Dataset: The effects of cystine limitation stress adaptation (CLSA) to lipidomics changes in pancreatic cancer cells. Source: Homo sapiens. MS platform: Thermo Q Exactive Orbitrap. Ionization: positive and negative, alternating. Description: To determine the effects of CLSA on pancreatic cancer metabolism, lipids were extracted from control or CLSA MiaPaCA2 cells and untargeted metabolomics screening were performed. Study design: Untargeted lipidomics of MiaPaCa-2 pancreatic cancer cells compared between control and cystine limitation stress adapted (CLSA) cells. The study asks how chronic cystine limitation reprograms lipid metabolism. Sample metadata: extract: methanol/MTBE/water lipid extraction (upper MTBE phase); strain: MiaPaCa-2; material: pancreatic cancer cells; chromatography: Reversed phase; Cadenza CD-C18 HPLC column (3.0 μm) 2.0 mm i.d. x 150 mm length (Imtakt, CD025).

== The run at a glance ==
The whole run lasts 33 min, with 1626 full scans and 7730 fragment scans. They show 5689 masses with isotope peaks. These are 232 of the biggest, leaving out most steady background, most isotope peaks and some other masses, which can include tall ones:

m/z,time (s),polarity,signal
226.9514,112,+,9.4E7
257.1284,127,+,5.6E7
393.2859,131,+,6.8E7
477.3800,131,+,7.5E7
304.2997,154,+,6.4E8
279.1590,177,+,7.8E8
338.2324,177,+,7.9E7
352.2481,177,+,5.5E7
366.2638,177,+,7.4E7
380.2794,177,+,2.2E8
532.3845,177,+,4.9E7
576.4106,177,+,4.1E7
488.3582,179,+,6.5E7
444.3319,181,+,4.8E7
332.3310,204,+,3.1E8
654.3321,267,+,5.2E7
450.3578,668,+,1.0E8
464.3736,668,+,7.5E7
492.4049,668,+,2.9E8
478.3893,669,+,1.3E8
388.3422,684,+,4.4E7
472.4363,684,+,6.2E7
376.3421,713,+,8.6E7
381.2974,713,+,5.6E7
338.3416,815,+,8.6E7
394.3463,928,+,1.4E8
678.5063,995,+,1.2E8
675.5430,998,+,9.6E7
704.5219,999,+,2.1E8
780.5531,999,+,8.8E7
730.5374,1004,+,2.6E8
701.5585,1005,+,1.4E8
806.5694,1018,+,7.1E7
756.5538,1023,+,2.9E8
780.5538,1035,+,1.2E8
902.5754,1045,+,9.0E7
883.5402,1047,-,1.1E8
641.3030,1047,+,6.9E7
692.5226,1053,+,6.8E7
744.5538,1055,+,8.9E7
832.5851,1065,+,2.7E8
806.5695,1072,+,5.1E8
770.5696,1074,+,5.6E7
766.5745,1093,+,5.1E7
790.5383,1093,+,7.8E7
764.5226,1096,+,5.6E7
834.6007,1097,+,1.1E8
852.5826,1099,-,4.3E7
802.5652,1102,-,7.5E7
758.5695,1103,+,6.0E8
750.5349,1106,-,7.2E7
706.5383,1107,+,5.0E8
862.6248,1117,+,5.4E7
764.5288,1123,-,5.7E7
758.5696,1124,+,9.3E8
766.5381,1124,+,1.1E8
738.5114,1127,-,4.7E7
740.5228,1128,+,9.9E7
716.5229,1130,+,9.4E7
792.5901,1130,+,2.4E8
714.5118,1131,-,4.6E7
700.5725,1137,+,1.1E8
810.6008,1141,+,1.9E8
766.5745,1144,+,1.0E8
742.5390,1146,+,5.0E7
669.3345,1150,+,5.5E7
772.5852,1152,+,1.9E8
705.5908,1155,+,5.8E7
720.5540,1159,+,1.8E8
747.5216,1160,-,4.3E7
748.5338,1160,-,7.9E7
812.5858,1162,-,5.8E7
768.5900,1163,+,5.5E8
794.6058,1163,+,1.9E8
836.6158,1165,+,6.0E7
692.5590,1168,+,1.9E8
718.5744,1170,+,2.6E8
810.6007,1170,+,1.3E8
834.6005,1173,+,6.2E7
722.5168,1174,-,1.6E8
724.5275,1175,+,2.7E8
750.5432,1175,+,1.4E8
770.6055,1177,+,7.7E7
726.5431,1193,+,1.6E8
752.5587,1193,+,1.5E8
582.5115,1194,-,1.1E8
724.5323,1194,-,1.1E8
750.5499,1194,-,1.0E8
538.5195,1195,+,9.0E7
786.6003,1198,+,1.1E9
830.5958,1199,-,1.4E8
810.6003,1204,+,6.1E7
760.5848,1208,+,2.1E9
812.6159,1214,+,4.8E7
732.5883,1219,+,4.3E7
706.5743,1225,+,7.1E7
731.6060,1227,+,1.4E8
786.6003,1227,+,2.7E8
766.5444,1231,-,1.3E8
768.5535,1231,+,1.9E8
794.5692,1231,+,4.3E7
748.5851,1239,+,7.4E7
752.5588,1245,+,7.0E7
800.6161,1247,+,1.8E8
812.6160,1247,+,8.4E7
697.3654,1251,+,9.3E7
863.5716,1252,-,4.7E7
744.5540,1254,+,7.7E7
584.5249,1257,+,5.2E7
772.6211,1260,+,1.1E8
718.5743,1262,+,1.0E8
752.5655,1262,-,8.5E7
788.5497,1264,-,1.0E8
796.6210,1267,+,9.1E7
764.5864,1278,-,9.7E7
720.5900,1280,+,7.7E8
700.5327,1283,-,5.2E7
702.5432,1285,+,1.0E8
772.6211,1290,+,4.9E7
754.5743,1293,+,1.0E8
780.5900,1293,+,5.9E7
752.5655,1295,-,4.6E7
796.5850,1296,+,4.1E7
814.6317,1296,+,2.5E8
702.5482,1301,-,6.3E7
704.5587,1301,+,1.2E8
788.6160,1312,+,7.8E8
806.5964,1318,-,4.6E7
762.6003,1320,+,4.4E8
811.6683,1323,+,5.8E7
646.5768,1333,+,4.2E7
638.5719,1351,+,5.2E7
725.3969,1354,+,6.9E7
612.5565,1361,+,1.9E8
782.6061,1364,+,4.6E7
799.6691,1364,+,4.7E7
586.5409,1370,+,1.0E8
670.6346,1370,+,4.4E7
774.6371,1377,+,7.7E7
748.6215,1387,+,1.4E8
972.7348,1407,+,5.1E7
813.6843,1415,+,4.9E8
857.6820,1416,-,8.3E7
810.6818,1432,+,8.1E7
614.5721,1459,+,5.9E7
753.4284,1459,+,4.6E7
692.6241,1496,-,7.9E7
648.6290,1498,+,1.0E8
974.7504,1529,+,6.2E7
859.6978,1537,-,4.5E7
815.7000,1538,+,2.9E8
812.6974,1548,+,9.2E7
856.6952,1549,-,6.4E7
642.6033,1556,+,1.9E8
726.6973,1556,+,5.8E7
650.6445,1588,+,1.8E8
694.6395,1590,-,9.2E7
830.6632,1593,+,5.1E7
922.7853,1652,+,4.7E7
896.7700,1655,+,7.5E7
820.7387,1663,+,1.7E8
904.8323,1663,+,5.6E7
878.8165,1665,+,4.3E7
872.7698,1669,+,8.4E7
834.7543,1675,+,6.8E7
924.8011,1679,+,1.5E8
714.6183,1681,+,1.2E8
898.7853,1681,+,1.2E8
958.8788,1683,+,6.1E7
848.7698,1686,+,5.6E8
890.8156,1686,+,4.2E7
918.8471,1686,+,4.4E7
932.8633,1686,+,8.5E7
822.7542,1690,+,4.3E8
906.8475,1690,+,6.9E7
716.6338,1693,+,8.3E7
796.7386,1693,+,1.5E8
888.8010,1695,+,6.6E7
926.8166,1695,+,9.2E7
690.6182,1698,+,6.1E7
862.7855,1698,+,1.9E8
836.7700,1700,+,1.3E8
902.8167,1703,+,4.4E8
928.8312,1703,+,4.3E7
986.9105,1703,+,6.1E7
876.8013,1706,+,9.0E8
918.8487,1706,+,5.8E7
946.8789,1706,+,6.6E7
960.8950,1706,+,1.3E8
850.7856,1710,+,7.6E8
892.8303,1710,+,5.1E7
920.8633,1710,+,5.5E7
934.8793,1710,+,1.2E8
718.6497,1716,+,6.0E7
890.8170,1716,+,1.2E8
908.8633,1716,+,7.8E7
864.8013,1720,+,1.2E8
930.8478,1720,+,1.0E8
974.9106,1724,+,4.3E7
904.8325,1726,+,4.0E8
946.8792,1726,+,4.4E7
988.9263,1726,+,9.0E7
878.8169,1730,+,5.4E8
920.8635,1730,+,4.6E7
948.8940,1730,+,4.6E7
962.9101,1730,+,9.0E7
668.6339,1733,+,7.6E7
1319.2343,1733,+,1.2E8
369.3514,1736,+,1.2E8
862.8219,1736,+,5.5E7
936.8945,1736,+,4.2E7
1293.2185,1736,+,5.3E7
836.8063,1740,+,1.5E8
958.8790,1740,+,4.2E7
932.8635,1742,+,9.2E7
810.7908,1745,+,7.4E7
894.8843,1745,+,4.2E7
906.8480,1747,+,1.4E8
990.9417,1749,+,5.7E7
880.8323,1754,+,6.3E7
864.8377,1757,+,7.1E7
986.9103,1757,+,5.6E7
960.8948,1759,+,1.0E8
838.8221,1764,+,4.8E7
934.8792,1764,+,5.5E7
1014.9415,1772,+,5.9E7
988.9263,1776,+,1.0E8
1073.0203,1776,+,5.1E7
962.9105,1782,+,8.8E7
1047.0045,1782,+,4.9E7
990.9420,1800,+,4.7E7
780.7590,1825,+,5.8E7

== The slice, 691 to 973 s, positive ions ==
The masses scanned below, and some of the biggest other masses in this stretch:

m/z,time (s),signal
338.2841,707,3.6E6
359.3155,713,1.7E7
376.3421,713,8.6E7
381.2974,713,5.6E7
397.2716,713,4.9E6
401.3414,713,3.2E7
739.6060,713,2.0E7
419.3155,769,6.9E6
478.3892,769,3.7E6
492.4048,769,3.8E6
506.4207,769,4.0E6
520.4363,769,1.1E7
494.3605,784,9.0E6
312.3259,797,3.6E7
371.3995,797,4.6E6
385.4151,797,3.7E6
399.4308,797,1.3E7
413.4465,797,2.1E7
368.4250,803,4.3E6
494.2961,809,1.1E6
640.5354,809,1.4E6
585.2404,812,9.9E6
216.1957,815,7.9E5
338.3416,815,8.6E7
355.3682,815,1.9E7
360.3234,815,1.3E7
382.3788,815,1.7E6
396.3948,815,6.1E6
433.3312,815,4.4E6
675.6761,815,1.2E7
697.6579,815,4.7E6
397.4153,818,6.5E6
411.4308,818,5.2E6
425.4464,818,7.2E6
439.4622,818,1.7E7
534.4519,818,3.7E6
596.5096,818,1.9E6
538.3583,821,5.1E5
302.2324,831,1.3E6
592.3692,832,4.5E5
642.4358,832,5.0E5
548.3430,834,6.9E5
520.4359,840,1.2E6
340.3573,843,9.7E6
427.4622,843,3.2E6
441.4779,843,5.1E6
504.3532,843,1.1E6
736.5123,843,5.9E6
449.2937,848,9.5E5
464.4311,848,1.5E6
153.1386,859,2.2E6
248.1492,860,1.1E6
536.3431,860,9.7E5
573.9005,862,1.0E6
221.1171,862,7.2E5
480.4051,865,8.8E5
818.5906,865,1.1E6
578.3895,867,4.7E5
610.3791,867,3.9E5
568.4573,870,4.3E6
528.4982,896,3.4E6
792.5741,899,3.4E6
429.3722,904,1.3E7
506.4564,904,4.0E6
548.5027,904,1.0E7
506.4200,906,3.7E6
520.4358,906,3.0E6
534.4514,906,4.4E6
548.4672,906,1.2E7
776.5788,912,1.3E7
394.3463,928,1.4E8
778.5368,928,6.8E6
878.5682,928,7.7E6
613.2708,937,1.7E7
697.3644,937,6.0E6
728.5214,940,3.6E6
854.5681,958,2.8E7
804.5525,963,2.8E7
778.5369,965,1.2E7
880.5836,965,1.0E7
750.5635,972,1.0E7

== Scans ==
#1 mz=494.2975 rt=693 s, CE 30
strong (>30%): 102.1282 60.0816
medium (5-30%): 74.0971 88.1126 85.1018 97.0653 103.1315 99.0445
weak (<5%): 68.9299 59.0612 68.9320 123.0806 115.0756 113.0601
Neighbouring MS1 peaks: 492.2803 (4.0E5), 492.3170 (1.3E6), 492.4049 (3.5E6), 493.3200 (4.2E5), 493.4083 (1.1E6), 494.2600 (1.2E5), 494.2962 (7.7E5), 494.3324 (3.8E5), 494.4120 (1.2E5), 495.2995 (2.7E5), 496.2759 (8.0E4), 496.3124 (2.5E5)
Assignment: Fragments with one fitting formula: 102.1282 C6H16N+, 97.0653 C6H9O+, 88.1126 C5H14N+, 85.1018 C6H13+, 74.0971 C4H12N+.

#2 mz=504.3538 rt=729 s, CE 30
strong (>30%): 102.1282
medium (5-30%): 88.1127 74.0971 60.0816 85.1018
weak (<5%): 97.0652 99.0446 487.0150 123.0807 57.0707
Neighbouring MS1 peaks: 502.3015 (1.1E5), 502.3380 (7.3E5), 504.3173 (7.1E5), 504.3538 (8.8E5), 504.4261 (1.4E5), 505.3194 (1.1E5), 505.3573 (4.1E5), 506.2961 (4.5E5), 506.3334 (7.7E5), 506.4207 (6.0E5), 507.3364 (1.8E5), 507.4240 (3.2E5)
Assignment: Formula candidates: C26H50NO8+ 0.83. Under C26H50NO8+: peaks explained: 102.1282 C6H16N+, 88.1127 C5H14N+.

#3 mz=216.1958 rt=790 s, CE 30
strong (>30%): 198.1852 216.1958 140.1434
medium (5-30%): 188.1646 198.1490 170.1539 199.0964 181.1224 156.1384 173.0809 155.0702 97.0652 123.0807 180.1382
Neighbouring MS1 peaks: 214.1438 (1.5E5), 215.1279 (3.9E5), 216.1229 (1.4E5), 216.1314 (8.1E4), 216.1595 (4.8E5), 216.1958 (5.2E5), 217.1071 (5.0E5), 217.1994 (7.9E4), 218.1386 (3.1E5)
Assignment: Fragment formulas: 198.1852 C12H24NO+, 188.1646 C10H22NO2+, 170.1539 C10H20NO+, 140.1434 C9H18N+. Ion C12H26NO2+, likely [M+H]+ of C12H25NO2; structure open. Estimated probability 0.81. The spectrum may be mixed.

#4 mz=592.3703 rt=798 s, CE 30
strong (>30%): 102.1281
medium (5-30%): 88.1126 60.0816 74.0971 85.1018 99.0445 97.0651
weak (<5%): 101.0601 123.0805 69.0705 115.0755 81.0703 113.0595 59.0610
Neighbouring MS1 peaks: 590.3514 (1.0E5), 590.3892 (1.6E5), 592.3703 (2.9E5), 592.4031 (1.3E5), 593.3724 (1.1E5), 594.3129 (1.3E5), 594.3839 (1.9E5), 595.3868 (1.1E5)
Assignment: Formula candidates: C29H54NO11+ 0.63. Fragments with one fitting formula: 102.1281 C6H16N+, 88.1126 C5H14N+, 85.1018 C6H13+, 74.0971 C4H12N+, 60.0816 C3H10N+.

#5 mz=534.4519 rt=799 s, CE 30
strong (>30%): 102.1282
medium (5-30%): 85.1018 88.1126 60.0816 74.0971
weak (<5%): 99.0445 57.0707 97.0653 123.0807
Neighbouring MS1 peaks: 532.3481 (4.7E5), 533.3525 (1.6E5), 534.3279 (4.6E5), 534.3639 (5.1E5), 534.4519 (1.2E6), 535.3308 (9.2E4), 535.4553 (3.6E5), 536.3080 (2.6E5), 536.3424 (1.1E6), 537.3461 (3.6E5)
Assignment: Fragment formulas: 102.1282 C6H16N+, 88.1126 C5H14N+, 85.1018 C6H13+. Formula only (level 4): ion C33H60NO4+; adduct uncertain.

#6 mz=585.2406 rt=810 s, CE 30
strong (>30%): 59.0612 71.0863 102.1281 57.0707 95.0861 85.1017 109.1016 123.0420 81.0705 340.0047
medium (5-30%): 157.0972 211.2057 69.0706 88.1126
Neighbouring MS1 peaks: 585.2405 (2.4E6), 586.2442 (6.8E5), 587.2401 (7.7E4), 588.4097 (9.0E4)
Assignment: Fragments with one fitting formula: 109.1016 C8H13+, 102.1281 C6H16N+, 95.0861 C7H11+, 85.1017 C6H13+, 71.0863 C5H11+.

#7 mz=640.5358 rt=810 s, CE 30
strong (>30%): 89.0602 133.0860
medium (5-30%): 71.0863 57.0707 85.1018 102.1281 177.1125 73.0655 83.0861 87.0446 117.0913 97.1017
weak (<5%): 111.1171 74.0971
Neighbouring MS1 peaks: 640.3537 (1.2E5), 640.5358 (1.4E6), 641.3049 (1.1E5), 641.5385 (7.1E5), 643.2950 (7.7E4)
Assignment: Fragment formulas: 71.0863 C5H11+, 57.0707 C4H9+. [M+NH4]+ of C34H70O9; a weak lead is CCCCCCCCCCCCCCCCCCOCCOCCOCCOCCOCCOCCOCCOCCO or something close to it. Estimated probability 0.62.

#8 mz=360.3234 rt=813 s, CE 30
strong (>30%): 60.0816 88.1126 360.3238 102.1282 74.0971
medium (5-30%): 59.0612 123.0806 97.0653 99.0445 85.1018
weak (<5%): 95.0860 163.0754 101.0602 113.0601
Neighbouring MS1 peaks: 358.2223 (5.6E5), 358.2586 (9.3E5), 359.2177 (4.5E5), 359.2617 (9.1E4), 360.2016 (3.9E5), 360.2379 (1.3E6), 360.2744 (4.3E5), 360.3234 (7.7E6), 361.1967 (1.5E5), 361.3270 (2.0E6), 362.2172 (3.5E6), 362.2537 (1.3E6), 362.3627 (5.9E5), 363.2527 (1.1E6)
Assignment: Tentatively the lipid FA 22:1 amide (C22H43NO, [M+Na]+). Another ion of the same compound would help confirm this. Estimated probability 0.77.

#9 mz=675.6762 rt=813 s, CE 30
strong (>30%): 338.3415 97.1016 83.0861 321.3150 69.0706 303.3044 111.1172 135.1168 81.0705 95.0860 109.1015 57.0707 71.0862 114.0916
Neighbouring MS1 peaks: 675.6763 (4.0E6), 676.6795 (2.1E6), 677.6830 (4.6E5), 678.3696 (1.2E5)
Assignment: Appears at about the same time as scan 8, and the two masses fit one molecule, C22H43NO, as [M+Na]+ there and [2M+H]+ here. The ion is then C44H87N2O2+.

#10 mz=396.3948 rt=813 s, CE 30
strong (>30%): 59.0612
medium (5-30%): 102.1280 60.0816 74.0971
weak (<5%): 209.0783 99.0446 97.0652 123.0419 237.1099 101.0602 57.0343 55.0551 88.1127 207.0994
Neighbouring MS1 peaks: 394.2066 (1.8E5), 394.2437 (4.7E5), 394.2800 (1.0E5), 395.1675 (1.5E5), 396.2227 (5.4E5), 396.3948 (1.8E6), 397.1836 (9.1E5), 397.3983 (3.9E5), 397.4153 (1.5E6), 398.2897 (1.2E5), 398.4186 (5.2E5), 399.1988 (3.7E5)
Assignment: Composition C24H50N3O+; not identified further. Another ion of the same compound would help confirm this. Estimated probability 0.97.

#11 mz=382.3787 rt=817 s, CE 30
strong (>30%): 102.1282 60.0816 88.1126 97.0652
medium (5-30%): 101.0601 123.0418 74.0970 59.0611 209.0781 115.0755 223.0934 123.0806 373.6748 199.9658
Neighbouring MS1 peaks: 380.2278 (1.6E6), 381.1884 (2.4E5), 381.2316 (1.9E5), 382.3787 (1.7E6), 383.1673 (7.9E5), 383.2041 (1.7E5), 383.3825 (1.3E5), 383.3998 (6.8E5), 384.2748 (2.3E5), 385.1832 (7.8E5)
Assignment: Formula candidates: C23H48N3O+ 0.64. The first would be C23H47N3O as [M+H]+. Under C23H48N3O+: assigned ions: 102.1282 C6H16N+, 60.0816 C3H10N+.

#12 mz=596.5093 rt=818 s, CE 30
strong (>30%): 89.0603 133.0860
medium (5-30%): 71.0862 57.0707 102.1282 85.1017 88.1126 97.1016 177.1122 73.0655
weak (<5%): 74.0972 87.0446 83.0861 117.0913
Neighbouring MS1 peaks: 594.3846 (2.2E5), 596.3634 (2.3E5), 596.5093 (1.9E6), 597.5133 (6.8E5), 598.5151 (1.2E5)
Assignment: Fragments: 97.1016 C7H13+, 85.1017 C6H13+, 71.0862 C5H11+, 57.0707 C4H9+. Ion C32H70NO8+, likely [M+NH4]+ of C32H66O8; structure open. Estimated probability 0.96. Likely class: Organooxygen compounds.
Chance of each structure for C32H66O8 [M+NH4]+: 0.51 CCCCCCCCCCCCCCCCCCOCCOCCOCCOCCOCCOCCOCCO | 0.49 none of these

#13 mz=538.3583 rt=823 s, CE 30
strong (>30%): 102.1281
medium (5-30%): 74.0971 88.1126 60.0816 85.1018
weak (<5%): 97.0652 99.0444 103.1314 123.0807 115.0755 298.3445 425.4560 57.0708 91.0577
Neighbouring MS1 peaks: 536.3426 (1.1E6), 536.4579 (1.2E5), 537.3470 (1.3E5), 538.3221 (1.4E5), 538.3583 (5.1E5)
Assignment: Formula candidates: C26H52NO10+ 0.80. Under C26H52NO10+: peaks explained: 99.0444 C5H7O2+, 97.0652 C6H9O+, 85.1018 C6H13+.

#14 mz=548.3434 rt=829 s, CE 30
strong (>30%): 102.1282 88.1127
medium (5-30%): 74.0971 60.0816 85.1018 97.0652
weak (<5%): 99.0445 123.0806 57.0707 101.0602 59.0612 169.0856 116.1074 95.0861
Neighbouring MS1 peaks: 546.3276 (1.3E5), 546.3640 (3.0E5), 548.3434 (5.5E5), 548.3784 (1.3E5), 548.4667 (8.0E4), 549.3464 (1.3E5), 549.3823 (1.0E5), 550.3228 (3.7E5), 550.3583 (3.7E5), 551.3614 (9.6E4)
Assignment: Formula candidates: C27H50NO10+ 0.86. Under C27H50NO10+: fragments: 99.0445 C5H7O2+, 97.0652 C6H9O+, 85.1018 C6H13+.

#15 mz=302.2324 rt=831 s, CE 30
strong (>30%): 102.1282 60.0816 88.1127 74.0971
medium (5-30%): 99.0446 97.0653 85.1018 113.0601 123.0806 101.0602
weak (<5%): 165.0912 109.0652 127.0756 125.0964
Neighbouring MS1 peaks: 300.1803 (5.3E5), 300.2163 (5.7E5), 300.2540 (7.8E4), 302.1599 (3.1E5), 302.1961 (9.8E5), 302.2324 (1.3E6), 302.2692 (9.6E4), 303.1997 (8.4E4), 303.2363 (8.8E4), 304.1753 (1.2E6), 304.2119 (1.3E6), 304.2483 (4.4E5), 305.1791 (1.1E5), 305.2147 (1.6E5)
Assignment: Assigned ions: 99.0446 C5H7O2+, 97.0653 C6H9O+. Ion formula probably C16H32NO4+. Estimated probability 0.78. The spectrum may be mixed.

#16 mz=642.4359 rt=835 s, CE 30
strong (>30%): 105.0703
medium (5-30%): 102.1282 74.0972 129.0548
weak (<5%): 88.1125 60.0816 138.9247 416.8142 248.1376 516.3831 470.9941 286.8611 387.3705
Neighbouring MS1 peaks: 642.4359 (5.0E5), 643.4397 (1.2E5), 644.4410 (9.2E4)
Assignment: Formula candidates: C38H60NO7+ 0.78. The first would be C38H59NO7 as [M+H]+. Under C38H60NO7+: assigned ions: 129.0548 C6H9O3+, 105.0703 C8H9+, 102.1282 C6H16N+, 74.0972 C4H12N+.

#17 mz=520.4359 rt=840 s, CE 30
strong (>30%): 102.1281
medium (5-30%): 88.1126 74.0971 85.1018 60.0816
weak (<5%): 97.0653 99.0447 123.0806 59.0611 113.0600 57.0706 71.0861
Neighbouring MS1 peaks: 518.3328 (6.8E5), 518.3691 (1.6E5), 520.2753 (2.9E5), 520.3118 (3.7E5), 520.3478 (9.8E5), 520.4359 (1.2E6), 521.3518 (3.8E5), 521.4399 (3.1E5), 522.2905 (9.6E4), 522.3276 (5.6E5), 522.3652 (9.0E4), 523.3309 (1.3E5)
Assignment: Formula candidates: C32H58NO4+ 0.94. Under C32H58NO4+: assigned product ions: 102.1281 C6H16N+, 88.1126 C5H14N+, 85.1018 C6H13+, 74.0971 C4H12N+, 60.0816 C3H10N+. The spectrum may be mixed.

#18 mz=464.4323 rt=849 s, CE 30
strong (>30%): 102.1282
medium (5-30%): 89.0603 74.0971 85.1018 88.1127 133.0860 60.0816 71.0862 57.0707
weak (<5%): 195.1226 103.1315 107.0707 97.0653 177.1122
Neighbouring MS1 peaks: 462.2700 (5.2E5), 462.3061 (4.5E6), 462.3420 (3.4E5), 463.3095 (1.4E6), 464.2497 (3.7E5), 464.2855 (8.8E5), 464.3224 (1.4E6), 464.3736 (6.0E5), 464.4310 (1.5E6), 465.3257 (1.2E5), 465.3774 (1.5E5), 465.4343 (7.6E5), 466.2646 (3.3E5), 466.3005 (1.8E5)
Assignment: Fragments with one fitting formula: 102.1282 C6H16N+, 89.0603 C4H9O2+, 88.1127 C5H14N+, 85.1018 C6H13+, 74.0971 C4H12N+. Commonly read as 89.0603 (polyethylene glycol unit), though other structures fit. The spectrum may be mixed.

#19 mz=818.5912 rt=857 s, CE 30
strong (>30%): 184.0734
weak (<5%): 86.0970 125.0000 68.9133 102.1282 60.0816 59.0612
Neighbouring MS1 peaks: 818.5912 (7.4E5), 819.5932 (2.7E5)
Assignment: Fragment formulas: 184.0734 C5H15NO4P+, 86.0970 C5H12N+. Tentatively the lipid PC 36:2;O2 (C44H84NO10P, [M+H]+). Estimated probability 0.66.

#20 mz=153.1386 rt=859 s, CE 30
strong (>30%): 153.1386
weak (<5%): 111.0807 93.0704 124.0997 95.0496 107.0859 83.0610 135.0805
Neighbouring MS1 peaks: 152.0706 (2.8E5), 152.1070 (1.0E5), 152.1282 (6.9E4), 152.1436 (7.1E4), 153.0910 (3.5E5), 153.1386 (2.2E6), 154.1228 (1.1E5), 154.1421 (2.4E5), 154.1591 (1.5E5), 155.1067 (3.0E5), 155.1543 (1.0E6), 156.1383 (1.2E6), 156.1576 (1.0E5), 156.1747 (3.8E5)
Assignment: Peaks explained: 107.0859 C8H11+, 93.0704 C7H9+, 83.0610 C4H7N2+. Ion formula probably C9H17N2+. Estimated probability 0.83.

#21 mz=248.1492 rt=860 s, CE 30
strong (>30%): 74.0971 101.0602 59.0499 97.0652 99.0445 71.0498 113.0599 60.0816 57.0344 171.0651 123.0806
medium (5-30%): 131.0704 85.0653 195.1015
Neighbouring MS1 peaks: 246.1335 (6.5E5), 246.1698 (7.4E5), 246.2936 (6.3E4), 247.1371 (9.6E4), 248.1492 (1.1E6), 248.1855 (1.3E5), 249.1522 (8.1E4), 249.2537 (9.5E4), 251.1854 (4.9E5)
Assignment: Peaks explained: 101.0602 C5H9O2+, 99.0445 C5H7O2+, 97.0652 C6H9O+, 59.0499 C3H7O+. Ion formula probably C11H22NO5+. Estimated probability 0.87.

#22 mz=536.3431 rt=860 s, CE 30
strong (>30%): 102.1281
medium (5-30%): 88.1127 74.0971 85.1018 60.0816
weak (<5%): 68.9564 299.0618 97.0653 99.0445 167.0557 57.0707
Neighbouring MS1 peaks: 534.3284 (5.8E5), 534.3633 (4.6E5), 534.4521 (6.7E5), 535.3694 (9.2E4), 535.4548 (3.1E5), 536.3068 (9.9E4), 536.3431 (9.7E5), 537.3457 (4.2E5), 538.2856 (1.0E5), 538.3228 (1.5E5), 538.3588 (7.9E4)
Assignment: Formula candidates: C26H50NO10+ 0.84. Fragments with one fitting formula: 102.1281 C6H16N+, 88.1127 C5H14N+, 85.1018 C6H13+, 74.0971 C4H12N+, 60.0816 C3H10N+.

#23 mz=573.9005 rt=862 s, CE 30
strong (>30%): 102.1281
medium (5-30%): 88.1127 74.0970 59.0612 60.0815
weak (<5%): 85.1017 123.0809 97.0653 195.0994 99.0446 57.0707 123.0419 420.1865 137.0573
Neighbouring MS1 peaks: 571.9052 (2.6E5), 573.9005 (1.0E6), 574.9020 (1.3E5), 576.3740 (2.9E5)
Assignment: Fragments with one fitting formula: 102.1281 C6H16N+, 88.1127 C5H14N+, 74.0970 C4H12N+, 60.0815 C3H10N+, 59.0612 C2H7N2+.

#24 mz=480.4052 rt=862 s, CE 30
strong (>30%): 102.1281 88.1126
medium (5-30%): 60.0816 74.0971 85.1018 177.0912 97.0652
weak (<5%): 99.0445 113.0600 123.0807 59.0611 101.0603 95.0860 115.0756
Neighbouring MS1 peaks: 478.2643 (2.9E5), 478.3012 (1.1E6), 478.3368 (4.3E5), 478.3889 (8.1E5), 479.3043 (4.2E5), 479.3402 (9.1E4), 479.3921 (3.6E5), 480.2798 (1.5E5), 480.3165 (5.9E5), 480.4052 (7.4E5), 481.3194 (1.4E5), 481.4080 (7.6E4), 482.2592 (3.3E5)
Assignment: Ion formula probably C29H54NO4+. The call may need more than this one scan. Estimated probability 0.62.

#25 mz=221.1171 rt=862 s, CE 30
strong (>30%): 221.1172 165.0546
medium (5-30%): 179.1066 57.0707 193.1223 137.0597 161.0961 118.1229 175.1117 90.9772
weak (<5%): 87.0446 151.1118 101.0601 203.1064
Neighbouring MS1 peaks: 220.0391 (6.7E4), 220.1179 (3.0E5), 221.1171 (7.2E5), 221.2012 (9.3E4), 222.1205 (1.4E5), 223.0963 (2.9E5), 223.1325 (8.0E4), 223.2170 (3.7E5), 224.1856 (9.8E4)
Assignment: Fragments: 179.1066 C11H15O2+, 165.0546 C9H9O3+, 57.0707 C4H9+. Ion C13H17O3+, likely [M+H]+ of C13H16O3; structure open. Estimated probability 0.80.

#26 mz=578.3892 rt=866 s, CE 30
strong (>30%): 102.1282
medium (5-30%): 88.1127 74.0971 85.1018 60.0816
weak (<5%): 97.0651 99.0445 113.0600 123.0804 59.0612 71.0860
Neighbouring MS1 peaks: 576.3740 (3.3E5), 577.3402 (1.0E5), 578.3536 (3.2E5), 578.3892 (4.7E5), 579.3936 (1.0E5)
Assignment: Formula candidates: C29H56NO10+ 0.62. Fragments with one fitting formula: 102.1282 C6H16N+, 88.1127 C5H14N+, 85.1018 C6H13+, 74.0971 C4H12N+.

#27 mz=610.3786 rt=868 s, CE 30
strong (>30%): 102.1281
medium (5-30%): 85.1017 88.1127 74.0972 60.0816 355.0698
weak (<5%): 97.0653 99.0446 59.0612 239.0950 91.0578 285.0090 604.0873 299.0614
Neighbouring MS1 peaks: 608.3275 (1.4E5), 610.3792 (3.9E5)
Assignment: Formula candidates: C29H56NO12+ 0.51; C33H56NO7S+ 0.21. Under C29H56NO12+: fragment formulas: 99.0446 C5H7O2+, 97.0653 C6H9O+, 85.1017 C6H13+.

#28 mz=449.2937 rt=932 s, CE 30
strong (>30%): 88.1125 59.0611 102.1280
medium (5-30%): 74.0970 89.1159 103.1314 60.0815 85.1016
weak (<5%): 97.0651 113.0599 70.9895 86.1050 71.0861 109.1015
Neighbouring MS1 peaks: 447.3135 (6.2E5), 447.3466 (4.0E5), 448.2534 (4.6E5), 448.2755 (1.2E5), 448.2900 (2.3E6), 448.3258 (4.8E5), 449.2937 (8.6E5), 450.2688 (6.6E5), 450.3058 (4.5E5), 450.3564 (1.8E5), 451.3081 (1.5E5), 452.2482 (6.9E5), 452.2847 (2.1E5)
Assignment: Fragments with one fitting formula: 102.1280 C6H16N+, 88.1125 C5H14N+, 74.0970 C4H12N+, 60.0815 C3H10N+, 59.0611 C2H7N2+.

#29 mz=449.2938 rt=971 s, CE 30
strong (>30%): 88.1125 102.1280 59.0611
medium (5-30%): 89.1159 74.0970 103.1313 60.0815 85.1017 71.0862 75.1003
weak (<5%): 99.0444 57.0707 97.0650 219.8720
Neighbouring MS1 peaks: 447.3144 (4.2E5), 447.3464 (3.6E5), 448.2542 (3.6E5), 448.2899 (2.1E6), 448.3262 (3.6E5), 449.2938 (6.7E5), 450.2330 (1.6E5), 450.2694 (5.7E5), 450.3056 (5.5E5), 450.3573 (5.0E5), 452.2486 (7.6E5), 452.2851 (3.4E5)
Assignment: Fragments with one fitting formula: 102.1280 C6H16N+, 88.1125 C5H14N+, 74.0970 C4H12N+, 60.0815 C3H10N+, 59.0611 C2H7N2+.

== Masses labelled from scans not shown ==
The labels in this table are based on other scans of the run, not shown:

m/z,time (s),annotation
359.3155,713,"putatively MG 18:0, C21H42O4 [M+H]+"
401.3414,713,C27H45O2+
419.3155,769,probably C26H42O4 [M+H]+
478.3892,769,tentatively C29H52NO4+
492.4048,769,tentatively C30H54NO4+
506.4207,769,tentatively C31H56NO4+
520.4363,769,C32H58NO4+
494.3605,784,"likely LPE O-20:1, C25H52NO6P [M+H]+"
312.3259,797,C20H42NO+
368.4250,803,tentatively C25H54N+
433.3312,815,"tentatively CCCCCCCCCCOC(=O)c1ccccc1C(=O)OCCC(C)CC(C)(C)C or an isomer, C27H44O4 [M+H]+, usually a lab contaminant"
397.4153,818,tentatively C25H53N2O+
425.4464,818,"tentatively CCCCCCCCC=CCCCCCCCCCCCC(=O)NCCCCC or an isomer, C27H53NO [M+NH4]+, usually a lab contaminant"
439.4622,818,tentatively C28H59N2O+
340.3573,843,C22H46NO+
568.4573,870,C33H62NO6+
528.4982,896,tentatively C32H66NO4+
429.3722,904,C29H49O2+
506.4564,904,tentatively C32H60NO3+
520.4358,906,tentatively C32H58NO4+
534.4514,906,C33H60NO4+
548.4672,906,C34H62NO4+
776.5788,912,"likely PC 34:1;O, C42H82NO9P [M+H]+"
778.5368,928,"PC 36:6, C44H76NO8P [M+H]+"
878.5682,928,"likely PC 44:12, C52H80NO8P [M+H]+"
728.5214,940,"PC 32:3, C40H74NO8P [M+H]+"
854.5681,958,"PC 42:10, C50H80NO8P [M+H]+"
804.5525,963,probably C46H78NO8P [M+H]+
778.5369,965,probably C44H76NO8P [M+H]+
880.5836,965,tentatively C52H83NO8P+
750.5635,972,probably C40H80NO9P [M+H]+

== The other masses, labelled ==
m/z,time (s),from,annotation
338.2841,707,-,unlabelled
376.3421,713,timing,probably [M+NH4]+ of the molecule that gives 359.3155 (putatively MG 18:0)
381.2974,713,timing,probably [M+Na]+ of the molecule that gives 359.3155 (putatively MG 18:0)
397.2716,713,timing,probably [M+K]+ of the molecule that gives 359.3155 (putatively MG 18:0)
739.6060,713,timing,probably [2M+Na]+ of the molecule that gives 359.3155 (putatively MG 18:0)
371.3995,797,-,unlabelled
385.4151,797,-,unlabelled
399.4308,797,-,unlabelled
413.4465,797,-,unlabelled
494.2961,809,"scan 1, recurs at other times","unlabelled (perhaps background, or a peak's tail)"
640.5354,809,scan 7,"tentatively CCCCCCCCCCCCCCCCCCOCCOCCOCCOCCOCCOCCOCCOCCO or an isomer, C34H70O9 [M+NH4]+, usually a lab contaminant"
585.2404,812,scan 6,unlabelled
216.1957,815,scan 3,probably C12H25NO2 [M+H]+ (the spectrum may be mixed)
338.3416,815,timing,"probably [M+H]+ of the molecule that gives 360.3234 (tentatively FA 22:1 amide), usually a lab contaminant"
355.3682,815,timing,"probably [M+NH4]+ of the molecule that gives 360.3234 (tentatively FA 22:1 amide), usually a lab contaminant"
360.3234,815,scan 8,"tentatively FA 22:1 amide, C22H43NO [M+Na]+, usually a lab contaminant"
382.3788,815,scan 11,unlabelled
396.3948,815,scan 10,probably C24H50N3O+
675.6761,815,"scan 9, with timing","probably [2M+H]+ of the molecule that gives 360.3234 (tentatively FA 22:1 amide), usually a lab contaminant"
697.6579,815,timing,"probably [2M+Na]+ of the molecule that gives 360.3234 (tentatively FA 22:1 amide), usually a lab contaminant"
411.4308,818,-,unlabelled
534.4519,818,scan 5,C33H60NO4+
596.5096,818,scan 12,probably C32H66O8 [M+NH4]+
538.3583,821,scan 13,unlabelled
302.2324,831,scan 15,tentatively C16H32NO4+ (the spectrum may be mixed)
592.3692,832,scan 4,unlabelled
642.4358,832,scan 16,unlabelled
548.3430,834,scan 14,unlabelled
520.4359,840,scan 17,unlabelled
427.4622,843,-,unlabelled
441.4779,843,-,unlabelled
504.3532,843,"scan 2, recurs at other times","unlabelled (perhaps background, or a peak's tail)"
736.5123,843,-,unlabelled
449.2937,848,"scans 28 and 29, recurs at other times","unlabelled (perhaps background, or a peak's tail)"
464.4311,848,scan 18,unlabelled
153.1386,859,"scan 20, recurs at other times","tentatively C9H17N2+ (perhaps background, or a peak's tail)"
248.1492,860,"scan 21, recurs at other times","tentatively C11H22NO5+ (perhaps background, or a peak's tail)"
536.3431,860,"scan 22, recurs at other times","unlabelled (perhaps background, or a peak's tail)"
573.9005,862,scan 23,unlabelled
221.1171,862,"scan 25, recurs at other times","probably C13H16O3 [M+H]+ (perhaps background, or a peak's tail)"
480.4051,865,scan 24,tentatively C29H54NO4+
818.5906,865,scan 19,"tentatively PC 36:2;O2, C44H84NO10P [M+H]+"
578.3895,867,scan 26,unlabelled
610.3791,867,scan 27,unlabelled
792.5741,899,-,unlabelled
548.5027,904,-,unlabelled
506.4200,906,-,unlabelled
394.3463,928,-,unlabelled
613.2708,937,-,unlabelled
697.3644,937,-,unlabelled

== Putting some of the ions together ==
- At 713 s, 5 masses probably come from one molecule, putatively MG 18:0 (C21H42O4): 359.3155 [M+H]+, 381.2974 [M+Na]+, 376.3421 [M+NH4]+, 397.2716 [M+K]+ and 739.6060 [2M+Na]+.
- At 815 s, 5 masses probably come from one molecule, tentatively FA 22:1 amide (C22H43NO), usually a lab contaminant: 360.3234 [M+Na]+, 338.3416 [M+H]+, 355.3682 [M+NH4]+, 675.6761 [2M+H]+ and 697.6579 [2M+Na]+.